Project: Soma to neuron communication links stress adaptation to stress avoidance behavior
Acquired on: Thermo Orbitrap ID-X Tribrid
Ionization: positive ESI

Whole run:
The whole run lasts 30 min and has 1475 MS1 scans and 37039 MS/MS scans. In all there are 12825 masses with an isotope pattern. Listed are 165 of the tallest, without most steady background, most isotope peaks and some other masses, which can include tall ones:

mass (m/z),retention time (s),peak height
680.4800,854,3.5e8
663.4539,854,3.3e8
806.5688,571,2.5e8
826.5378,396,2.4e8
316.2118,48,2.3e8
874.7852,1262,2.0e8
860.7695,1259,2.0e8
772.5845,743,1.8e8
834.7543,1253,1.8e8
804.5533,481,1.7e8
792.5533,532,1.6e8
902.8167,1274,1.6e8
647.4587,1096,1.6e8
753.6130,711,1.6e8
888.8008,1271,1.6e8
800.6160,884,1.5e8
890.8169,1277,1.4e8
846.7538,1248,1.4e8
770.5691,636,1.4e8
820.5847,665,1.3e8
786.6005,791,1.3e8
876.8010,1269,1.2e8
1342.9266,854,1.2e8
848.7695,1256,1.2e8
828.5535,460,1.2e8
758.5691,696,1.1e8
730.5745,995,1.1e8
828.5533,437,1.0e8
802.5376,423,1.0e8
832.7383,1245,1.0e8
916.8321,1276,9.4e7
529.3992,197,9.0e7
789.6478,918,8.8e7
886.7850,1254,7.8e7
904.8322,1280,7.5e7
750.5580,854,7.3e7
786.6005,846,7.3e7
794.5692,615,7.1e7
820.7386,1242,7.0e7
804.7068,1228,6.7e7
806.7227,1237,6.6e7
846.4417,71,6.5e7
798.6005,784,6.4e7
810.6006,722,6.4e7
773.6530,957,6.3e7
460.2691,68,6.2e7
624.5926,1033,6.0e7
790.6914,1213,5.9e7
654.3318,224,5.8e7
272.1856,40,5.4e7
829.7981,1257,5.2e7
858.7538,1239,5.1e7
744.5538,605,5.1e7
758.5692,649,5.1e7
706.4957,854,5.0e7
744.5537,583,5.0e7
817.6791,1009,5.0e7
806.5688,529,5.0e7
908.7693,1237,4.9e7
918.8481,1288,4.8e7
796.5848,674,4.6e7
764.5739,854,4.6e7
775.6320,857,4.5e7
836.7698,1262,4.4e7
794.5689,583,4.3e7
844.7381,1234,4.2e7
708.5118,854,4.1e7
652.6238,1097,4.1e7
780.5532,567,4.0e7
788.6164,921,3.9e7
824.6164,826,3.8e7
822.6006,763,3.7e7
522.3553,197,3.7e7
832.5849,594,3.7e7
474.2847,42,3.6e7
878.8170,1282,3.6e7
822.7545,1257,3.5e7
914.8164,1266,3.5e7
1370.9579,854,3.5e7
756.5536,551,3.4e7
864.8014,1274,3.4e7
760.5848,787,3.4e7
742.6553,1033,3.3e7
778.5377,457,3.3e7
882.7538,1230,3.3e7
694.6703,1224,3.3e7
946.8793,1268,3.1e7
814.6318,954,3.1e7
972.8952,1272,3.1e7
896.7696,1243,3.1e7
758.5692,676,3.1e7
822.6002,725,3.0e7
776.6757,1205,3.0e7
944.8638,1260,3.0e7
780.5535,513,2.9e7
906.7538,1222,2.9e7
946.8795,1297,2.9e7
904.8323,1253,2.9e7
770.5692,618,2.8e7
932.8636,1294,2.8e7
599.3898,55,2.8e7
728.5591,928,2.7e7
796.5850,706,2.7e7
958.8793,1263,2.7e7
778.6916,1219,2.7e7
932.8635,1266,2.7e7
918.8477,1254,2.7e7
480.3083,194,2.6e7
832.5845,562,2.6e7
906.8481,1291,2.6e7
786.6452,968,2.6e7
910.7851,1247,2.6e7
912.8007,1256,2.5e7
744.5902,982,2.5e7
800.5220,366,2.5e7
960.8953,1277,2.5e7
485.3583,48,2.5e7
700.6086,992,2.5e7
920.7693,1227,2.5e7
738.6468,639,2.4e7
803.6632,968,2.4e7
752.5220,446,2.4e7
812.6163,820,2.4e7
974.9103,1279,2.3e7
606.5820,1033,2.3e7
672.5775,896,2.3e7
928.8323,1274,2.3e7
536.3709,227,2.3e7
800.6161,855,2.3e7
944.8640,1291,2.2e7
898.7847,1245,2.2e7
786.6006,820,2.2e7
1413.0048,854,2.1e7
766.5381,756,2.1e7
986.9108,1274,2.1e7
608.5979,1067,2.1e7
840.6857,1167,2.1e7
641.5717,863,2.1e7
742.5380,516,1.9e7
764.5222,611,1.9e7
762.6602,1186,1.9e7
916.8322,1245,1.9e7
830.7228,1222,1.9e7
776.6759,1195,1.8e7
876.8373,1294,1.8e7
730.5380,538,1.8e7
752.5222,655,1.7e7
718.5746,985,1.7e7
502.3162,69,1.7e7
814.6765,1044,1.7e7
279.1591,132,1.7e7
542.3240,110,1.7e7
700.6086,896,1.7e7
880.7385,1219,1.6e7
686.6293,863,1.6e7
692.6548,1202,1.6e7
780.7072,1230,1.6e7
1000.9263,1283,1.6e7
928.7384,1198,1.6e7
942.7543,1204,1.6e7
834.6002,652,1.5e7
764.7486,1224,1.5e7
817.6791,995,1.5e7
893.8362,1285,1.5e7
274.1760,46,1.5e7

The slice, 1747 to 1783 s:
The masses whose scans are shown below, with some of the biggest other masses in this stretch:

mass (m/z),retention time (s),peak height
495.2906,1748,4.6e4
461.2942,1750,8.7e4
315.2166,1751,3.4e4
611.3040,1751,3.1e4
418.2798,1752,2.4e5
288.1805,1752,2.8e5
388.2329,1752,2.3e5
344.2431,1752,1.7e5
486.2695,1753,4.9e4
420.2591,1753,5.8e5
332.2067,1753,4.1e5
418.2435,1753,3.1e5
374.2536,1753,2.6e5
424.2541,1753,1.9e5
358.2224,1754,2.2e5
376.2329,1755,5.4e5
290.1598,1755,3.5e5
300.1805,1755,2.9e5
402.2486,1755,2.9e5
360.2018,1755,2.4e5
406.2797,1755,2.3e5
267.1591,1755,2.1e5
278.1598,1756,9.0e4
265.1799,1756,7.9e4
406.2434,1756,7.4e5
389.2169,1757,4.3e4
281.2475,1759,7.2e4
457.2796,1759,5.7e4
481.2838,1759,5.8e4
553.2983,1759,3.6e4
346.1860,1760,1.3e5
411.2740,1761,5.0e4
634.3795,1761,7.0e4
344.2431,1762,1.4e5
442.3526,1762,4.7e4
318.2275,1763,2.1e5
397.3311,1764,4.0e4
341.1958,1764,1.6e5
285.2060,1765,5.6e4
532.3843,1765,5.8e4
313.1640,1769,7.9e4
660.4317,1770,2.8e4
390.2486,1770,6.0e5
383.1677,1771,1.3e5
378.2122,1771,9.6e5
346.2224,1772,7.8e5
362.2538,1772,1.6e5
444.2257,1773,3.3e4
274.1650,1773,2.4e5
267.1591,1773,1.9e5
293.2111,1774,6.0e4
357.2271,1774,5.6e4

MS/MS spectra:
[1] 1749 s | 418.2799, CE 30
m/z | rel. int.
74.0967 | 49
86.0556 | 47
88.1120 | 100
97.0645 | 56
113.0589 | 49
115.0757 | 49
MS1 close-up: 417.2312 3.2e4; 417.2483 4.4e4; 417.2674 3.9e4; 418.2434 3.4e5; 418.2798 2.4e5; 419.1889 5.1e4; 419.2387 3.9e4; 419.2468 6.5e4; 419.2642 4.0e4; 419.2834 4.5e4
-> Ion formula probably C21H40NO7+. The spectrum may be mixed.
Annotated peaks: 74.0967: C4H12N+; 88.1120: C5H14N+; 97.0645: C6H9O+; 113.0589: C6H9O2+; 115.0757: C6H11O2+

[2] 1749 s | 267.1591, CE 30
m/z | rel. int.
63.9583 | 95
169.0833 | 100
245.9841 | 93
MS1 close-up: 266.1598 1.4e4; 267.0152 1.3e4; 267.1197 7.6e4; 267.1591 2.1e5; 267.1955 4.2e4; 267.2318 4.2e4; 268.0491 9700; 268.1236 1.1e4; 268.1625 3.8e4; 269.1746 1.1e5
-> Ion formula C15H23O4+; adduct and structure open. A better scan would help confirm this. Much of the strong signal is not assigned to this ion.

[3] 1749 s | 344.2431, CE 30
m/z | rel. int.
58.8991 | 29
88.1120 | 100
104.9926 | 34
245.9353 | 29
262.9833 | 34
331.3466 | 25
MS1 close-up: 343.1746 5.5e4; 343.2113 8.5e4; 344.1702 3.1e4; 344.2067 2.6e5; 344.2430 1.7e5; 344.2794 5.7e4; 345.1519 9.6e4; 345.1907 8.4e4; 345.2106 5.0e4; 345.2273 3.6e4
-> Ion formula probably C18H34NO5+. A better scan would help confirm this. Much of the strong signal is not assigned to this ion. The spectrum may be mixed.

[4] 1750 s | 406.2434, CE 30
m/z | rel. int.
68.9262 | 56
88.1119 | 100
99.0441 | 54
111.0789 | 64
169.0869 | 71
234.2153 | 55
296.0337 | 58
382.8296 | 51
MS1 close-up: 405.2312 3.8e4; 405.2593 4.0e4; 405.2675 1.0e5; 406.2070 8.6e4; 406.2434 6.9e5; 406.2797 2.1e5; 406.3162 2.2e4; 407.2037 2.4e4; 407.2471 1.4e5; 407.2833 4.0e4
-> Ion formula probably C19H36NO8+. A better scan would help confirm this. Much of the strong signal is not assigned to this ion.

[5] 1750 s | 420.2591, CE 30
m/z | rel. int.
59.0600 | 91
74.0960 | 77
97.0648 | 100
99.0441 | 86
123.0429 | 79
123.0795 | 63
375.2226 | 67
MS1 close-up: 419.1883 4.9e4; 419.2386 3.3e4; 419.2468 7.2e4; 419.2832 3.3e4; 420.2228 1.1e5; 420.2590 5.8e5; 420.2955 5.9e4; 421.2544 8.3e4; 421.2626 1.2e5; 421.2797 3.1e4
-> Ion formula probably C20H38NO8+. A better scan would help confirm this.
Annotated peaks: 97.0648: C6H9O+; 99.0441: C5H7O2+; 123.0795: C8H11O+

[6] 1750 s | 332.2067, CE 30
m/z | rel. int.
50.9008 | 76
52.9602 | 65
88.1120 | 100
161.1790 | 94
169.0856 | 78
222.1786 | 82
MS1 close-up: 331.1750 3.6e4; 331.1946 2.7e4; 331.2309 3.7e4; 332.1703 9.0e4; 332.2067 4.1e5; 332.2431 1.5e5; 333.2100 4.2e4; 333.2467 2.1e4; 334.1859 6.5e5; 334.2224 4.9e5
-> Ion formula C16H30NO6+; adduct and structure open. A better scan would help confirm this. Much of the strong signal is not assigned to this ion.

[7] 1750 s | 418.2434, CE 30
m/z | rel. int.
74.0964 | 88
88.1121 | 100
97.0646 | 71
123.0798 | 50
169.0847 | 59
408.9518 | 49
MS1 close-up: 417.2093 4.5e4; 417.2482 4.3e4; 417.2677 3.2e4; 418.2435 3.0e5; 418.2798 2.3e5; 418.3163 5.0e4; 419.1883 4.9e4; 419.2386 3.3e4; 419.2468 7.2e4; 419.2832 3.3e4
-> Ion formula probably C20H36NO8+. Another ion of the same compound would help confirm this. The spectrum may be mixed.
Annotated peaks: 74.0964: C4H12N+; 88.1121: C5H14N+; 97.0646: C6H9O+; 123.0798: C8H11O+; 169.0847: C9H13O3+

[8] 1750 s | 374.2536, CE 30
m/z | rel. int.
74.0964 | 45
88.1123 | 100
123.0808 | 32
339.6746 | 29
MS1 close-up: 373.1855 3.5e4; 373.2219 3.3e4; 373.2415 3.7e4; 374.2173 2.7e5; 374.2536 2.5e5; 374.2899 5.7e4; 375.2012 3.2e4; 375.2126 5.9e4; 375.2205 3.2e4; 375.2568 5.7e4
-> Ion formula probably C19H36NO6+. The spectrum may be mixed.
Annotated peaks: 74.0964: C4H12N+; 88.1123: C5H14N+; 123.0808: C8H11O+

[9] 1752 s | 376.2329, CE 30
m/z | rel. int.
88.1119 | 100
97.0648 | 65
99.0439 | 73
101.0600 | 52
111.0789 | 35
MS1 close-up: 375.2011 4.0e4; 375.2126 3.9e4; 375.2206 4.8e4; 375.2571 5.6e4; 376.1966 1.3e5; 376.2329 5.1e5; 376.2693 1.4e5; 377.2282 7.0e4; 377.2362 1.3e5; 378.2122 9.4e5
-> Ion formula probably C18H34NO7+. A better scan would help confirm this.
Annotated peaks: 88.1119: C5H14N+; 97.0648: C6H9O+; 99.0439: C5H7O2+; 101.0600: C5H9O2+

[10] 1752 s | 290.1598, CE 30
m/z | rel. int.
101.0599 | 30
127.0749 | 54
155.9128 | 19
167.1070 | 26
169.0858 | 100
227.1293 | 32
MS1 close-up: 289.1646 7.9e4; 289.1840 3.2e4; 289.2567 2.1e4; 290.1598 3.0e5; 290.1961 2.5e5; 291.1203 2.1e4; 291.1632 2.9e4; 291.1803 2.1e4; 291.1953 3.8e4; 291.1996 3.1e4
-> Likely formula C13H20O6 ([M+NH4]+, ion C13H24NO6+).
Annotated peaks: 101.0599: C5H9O2+; 127.0749: C7H11O2+; 167.1070: C10H15O2+; 169.0858: C9H13O3+

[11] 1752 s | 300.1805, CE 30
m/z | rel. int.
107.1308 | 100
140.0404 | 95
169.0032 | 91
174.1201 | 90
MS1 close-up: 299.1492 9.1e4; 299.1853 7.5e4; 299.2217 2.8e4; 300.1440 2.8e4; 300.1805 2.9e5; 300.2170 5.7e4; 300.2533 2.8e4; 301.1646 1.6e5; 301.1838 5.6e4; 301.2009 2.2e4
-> Ion formula probably C15H26NO5+. A better scan would help confirm this. Much of the strong signal is not assigned to this ion.

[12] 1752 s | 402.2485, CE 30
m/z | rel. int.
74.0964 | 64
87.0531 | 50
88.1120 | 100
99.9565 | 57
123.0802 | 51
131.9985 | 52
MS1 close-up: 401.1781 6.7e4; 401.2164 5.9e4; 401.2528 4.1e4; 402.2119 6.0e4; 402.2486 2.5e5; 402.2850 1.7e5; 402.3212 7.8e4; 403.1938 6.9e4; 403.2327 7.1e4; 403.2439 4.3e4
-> Ion formula probably C20H36NO7+. A better scan would help confirm this. The spectrum may be mixed.
Annotated peaks: 74.0964: C4H12N+; 88.1120: C5H14N+; 123.0802: C8H11O+

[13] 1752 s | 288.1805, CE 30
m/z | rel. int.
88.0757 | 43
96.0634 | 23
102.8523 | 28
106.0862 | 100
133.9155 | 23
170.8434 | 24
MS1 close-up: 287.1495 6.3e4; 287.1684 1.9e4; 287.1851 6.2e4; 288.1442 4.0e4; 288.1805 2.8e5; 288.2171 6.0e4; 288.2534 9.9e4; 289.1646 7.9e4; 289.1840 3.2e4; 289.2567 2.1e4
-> Ion formula probably C14H26NO5+.
Annotated peaks: 88.0757: C4H10NO+; 106.0862: C4H12NO2+

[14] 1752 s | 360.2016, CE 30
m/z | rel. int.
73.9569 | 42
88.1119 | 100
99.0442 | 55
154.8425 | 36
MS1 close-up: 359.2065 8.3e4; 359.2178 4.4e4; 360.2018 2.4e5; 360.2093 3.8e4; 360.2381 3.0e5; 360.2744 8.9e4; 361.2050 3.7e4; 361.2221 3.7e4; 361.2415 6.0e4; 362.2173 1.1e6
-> Ion formula probably C17H30NO7+. A better scan would help confirm this. The spectrum may be mixed.
Annotated peaks: 88.1119: C5H14N+; 99.0442: C5H7O2+

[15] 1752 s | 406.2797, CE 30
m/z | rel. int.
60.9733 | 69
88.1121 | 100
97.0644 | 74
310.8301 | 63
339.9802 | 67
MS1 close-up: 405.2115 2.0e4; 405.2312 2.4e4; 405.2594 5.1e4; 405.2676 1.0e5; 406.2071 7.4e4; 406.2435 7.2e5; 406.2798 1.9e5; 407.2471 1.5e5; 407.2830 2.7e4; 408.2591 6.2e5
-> Ion formula probably C20H40NO7+. A better scan would help confirm this. Much of the strong signal is not assigned to this ion. The spectrum may be mixed.

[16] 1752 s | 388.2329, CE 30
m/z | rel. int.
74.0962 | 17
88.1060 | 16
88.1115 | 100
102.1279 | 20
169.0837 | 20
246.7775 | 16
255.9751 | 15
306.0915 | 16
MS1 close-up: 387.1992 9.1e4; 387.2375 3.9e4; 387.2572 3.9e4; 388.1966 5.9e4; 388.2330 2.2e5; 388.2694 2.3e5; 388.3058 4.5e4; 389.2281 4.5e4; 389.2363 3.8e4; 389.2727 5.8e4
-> Ion formula probably C19H34NO7+. A better scan would help confirm this. The spectrum may be mixed.
Annotated peaks: 74.0962: C4H12N+; 88.1115: C5H14N+; 102.1279: C6H16N+

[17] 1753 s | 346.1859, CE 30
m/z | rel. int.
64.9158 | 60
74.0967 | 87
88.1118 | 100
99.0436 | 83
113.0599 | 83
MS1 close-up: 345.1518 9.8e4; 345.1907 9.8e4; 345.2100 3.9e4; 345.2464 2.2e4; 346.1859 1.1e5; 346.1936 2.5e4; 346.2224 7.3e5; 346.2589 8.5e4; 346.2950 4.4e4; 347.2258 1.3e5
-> Ion formula probably C16H28NO7+. The spectrum may be mixed.
Annotated peaks: 74.0967: C4H12N+; 88.1118: C5H14N+; 99.0436: C5H7O2+; 113.0599: C6H9O2+

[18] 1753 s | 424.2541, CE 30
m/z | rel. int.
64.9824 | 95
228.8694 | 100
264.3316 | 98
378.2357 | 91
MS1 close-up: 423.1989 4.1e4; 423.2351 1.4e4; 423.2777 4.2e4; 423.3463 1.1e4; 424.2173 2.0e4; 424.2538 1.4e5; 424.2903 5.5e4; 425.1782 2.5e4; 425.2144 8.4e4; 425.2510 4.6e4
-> Ion formula probably C19H38NO9+. Another ion of the same compound would help confirm this. Much of the strong signal is not assigned to this ion.

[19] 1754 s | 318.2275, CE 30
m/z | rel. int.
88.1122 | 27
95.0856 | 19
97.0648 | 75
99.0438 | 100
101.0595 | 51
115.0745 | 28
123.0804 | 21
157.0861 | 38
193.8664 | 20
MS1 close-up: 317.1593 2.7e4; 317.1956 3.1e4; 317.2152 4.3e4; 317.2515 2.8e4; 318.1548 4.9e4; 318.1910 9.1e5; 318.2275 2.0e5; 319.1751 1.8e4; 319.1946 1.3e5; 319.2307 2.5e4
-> Ion formula probably C16H32NO5+. The spectrum may be mixed.
Annotated peaks: 88.1122: C5H14N+; 95.0856: C7H11+; 97.0648: C6H9O+; 99.0438: C5H7O2+; 101.0595: C5H9O2+; 115.0745: C6H11O2+; 123.0804: C8H11O+; 157.0861: C8H13O3+

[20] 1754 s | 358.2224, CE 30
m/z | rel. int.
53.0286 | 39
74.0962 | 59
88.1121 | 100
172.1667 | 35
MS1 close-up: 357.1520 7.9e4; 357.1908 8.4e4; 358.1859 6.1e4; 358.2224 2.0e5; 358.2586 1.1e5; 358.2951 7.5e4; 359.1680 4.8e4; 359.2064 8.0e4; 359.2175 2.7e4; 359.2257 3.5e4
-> Ion formula probably C18H32NO6+. A better scan would help confirm this. The spectrum may be mixed.
Annotated peaks: 74.0962: C4H12N+; 88.1121: C5H14N+

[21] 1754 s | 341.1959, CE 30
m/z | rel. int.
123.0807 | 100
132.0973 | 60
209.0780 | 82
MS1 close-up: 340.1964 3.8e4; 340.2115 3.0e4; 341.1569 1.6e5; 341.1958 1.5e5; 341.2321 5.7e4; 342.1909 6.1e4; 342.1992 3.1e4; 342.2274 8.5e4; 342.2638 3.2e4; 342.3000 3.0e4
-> Ion formula probably C18H29O6+. A better scan would help confirm this. The spectrum may be mixed.

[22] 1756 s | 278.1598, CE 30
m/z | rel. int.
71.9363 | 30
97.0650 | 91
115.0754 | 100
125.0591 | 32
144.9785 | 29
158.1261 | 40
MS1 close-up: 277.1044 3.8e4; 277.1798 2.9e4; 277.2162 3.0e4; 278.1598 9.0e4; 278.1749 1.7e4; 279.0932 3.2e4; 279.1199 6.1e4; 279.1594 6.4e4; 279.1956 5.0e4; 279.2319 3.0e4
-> Ion formula C12H24NO6+; adduct and structure open.
Annotated peaks: 97.0650: C6H9O+; 115.0754: C6H11O2+; 125.0591: C7H9O2+

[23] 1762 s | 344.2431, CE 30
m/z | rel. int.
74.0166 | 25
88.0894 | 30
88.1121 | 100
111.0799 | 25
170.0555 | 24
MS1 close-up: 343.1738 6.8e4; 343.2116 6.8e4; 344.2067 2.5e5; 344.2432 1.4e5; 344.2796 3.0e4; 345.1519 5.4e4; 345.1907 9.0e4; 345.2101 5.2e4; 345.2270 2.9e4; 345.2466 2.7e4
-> Ion formula C18H34NO5+; adduct and structure open.
Annotated peaks: 88.1121: C5H14N+; 111.0799: C7H11O+

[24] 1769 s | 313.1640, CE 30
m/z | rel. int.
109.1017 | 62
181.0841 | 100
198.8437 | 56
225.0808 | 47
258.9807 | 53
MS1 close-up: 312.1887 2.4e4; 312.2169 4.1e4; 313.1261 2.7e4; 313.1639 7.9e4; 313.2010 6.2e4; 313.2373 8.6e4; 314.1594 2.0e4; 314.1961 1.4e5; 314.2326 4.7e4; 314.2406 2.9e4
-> Ion formula probably C16H25O6+. Another ion of the same compound would help confirm this. Much of the strong signal is not assigned to this ion. The spectrum may be mixed.

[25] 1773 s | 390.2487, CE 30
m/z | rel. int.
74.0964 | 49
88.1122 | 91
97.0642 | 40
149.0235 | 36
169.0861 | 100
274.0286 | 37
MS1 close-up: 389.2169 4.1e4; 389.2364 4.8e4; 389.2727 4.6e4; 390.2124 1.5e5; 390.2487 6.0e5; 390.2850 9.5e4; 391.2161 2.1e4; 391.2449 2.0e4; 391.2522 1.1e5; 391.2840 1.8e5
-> Ion formula probably C19H36NO7+.
Annotated peaks: 74.0964: C4H12N+; 88.1122: C5H14N+; 97.0642: C6H9O+; 149.0235: C8H5O3+; 169.0861: C9H13O3+

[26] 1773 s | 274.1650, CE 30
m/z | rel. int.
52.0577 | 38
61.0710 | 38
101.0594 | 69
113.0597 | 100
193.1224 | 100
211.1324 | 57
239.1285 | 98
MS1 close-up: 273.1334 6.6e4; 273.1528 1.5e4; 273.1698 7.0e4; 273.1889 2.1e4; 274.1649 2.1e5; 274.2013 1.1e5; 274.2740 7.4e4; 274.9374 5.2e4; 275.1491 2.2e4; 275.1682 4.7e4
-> Likely formula C13H20O5 ([M+NH4]+, ion C13H24NO5+).
Annotated peaks: 101.0594: C5H9O2+; 113.0597: C6H9O2+; 193.1224: C12H17O2+; 211.1324: C12H19O3+

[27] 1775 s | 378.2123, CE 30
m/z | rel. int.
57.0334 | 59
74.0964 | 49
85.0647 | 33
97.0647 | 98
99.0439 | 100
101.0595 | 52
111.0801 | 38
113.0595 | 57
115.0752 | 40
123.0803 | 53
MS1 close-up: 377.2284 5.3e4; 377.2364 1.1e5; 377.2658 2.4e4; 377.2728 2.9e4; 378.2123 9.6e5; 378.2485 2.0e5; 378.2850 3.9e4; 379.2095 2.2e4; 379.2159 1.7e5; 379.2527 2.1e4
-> Ion formula C17H32NO8+; adduct and structure open.
Annotated peaks: 57.0334: C3H5O+; 85.0647: C5H9O+; 97.0647: C6H9O+; 99.0439: C5H7O2+; 101.0595: C5H9O2+; 111.0801: C7H11O+; 113.0595: C6H9O2+; 115.0752: C6H11O2+; 123.0803: C8H11O+

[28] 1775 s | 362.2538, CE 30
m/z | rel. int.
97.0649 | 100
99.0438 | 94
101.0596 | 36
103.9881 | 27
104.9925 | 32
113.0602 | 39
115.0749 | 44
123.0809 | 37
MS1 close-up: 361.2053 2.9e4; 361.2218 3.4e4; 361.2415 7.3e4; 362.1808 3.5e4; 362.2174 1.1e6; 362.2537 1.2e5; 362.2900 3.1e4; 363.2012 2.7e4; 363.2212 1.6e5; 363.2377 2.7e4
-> Ion formula C18H36NO6+; adduct and structure open.
Annotated peaks: 97.0649: C6H9O+; 99.0438: C5H7O2+; 101.0596: C5H9O2+; 113.0602: C6H9O2+; 115.0749: C6H11O2+; 123.0809: C8H11O+

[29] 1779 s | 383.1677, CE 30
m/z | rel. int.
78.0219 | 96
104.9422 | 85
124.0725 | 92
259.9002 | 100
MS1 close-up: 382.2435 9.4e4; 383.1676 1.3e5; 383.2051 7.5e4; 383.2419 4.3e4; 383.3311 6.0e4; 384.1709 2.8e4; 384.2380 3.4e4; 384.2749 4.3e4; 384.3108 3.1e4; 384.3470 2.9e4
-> Ion formula probably C17H28NaO8+. Another ion of the same compound would help confirm this. Much of the strong signal is not assigned to this ion. The spectrum may be mixed.

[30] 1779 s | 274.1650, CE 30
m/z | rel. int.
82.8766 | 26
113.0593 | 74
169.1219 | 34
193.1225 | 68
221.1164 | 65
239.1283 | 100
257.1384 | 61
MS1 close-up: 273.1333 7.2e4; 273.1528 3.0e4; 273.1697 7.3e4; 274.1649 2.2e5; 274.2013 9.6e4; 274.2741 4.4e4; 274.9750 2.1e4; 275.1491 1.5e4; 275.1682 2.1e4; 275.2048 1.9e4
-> Likely formula C13H20O5 ([M+NH4]+, ion C13H24NO5+).
Annotated peaks: 113.0593: C6H9O2+; 169.1219: C10H17O2+; 193.1225: C12H17O2+; 221.1164: C13H17O3+; 239.1283: C13H19O4+; 257.1384: C13H21O5+

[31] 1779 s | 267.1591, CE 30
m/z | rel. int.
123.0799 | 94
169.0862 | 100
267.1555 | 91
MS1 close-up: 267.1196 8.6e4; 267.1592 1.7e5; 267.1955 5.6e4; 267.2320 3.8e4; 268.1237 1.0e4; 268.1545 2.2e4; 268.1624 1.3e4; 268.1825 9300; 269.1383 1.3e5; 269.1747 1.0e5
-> Ion formula C15H23O4+; adduct and structure open.
Annotated peaks: 123.0799: C8H11O+; 169.0862: C9H13O3+; 267.1555: precursor

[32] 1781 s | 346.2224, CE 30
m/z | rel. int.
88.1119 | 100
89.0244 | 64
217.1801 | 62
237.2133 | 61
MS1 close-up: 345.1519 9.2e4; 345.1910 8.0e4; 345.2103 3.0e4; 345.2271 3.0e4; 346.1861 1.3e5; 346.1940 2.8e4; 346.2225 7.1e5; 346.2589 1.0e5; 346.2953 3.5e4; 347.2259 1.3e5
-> Ion formula probably C17H32NO6+. A better scan would help confirm this.
Annotated peaks: 88.1119: C5H14N+; 217.1801: C12H25O3+

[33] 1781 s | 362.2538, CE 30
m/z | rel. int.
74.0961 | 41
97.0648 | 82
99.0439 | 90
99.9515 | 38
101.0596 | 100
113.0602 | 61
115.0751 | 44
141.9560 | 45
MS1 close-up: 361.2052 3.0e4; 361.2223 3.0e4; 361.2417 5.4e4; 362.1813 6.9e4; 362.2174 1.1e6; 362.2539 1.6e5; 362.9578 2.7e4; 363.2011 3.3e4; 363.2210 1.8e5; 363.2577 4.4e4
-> Ion formula C18H36NO6+; adduct and structure open.
Annotated peaks: 74.0961: C4H12N+; 97.0648: C6H9O+; 99.0439: C5H7O2+; 101.0596: C5H9O2+; 113.0602: C6H9O2+; 115.0751: C6H11O2+

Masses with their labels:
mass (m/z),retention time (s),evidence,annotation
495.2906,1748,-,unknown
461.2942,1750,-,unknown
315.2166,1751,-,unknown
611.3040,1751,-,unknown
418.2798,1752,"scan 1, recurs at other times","tentatively C21H40NO7+ (the spectrum may be mixed) (perhaps background, or a peak's tail)"
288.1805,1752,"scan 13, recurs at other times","tentatively C14H26NO5+ (perhaps background, or a peak's tail)"
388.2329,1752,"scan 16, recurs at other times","tentatively C19H34NO7+ (the spectrum may be mixed) (perhaps background, or a peak's tail)"
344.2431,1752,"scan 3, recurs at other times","tentatively C18H34NO5+ (the spectrum may be mixed) (perhaps background, or a peak's tail)"
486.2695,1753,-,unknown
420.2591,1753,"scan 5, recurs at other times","tentatively C20H38NO8+ (perhaps background, or a peak's tail)"
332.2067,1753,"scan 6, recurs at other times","probably C16H30NO6+ (the spectrum may be mixed) (perhaps background, or a peak's tail)"
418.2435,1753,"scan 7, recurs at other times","tentatively C20H36NO8+ (the spectrum may be mixed) (perhaps background, or a peak's tail)"
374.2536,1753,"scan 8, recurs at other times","tentatively C19H36NO6+ (the spectrum may be mixed) (perhaps background, or a peak's tail)"
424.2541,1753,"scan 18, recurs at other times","tentatively C19H38NO9+ (the spectrum may be mixed) (perhaps background, or a peak's tail)"
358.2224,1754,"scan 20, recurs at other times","tentatively C18H32NO6+ (the spectrum may be mixed) (perhaps background, or a peak's tail)"
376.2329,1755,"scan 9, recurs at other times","tentatively C18H34NO7+ (perhaps background, or a peak's tail)"
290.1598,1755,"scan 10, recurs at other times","probably C13H20O6 [M+NH4]+ (perhaps background, or a peak's tail)"
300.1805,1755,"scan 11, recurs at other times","tentatively C15H26NO5+ (the spectrum may be mixed) (perhaps background, or a peak's tail)"
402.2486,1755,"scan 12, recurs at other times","tentatively C20H36NO7+ (the spectrum may be mixed) (perhaps background, or a peak's tail)"
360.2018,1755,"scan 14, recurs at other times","tentatively C17H30NO7+ (the spectrum may be mixed) (perhaps background, or a peak's tail)"
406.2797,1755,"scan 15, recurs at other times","tentatively C20H40NO7+ (the spectrum may be mixed) (perhaps background, or a peak's tail)"
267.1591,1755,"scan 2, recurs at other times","probably C15H23O4+ (the spectrum may be mixed) (perhaps background, or a peak's tail)"
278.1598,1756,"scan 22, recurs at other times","C12H24NO6+ (perhaps background, or a peak's tail)"
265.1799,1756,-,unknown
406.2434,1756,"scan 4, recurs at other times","tentatively C19H36NO8+ (the spectrum may be mixed) (perhaps background, or a peak's tail)"
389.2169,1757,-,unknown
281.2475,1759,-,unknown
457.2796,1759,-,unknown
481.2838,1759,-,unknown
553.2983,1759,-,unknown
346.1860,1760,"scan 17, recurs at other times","tentatively C16H28NO7+ (the spectrum may be mixed) (perhaps background, or a peak's tail)"
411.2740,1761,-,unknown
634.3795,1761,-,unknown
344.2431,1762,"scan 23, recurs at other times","C18H34NO5+ (perhaps background, or a peak's tail)"
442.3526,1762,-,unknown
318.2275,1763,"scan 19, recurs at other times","tentatively C16H32NO5+ (the spectrum may be mixed) (perhaps background, or a peak's tail)"
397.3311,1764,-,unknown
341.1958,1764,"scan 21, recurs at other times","tentatively C18H29O6+ (the spectrum may be mixed) (perhaps background, or a peak's tail)"
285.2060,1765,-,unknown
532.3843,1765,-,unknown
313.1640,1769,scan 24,tentatively C16H25O6+ (the spectrum may be mixed)
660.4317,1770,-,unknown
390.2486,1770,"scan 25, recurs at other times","tentatively C19H36NO7+ (perhaps background, or a peak's tail)"
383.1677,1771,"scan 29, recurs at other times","tentatively C17H28NaO8+ (the spectrum may be mixed) (perhaps background, or a peak's tail)"
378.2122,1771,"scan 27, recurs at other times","C17H32NO8+ (perhaps background, or a peak's tail)"
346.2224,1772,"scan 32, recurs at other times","tentatively C17H32NO6+ (perhaps background, or a peak's tail)"
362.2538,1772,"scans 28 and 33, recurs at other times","C18H36NO6+ (perhaps background, or a peak's tail)"
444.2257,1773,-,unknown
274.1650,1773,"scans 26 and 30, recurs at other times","probably C13H20O5 [M+NH4]+ (perhaps background, or a peak's tail)"
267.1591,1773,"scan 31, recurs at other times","C15H23O4+ (perhaps background, or a peak's tail)"
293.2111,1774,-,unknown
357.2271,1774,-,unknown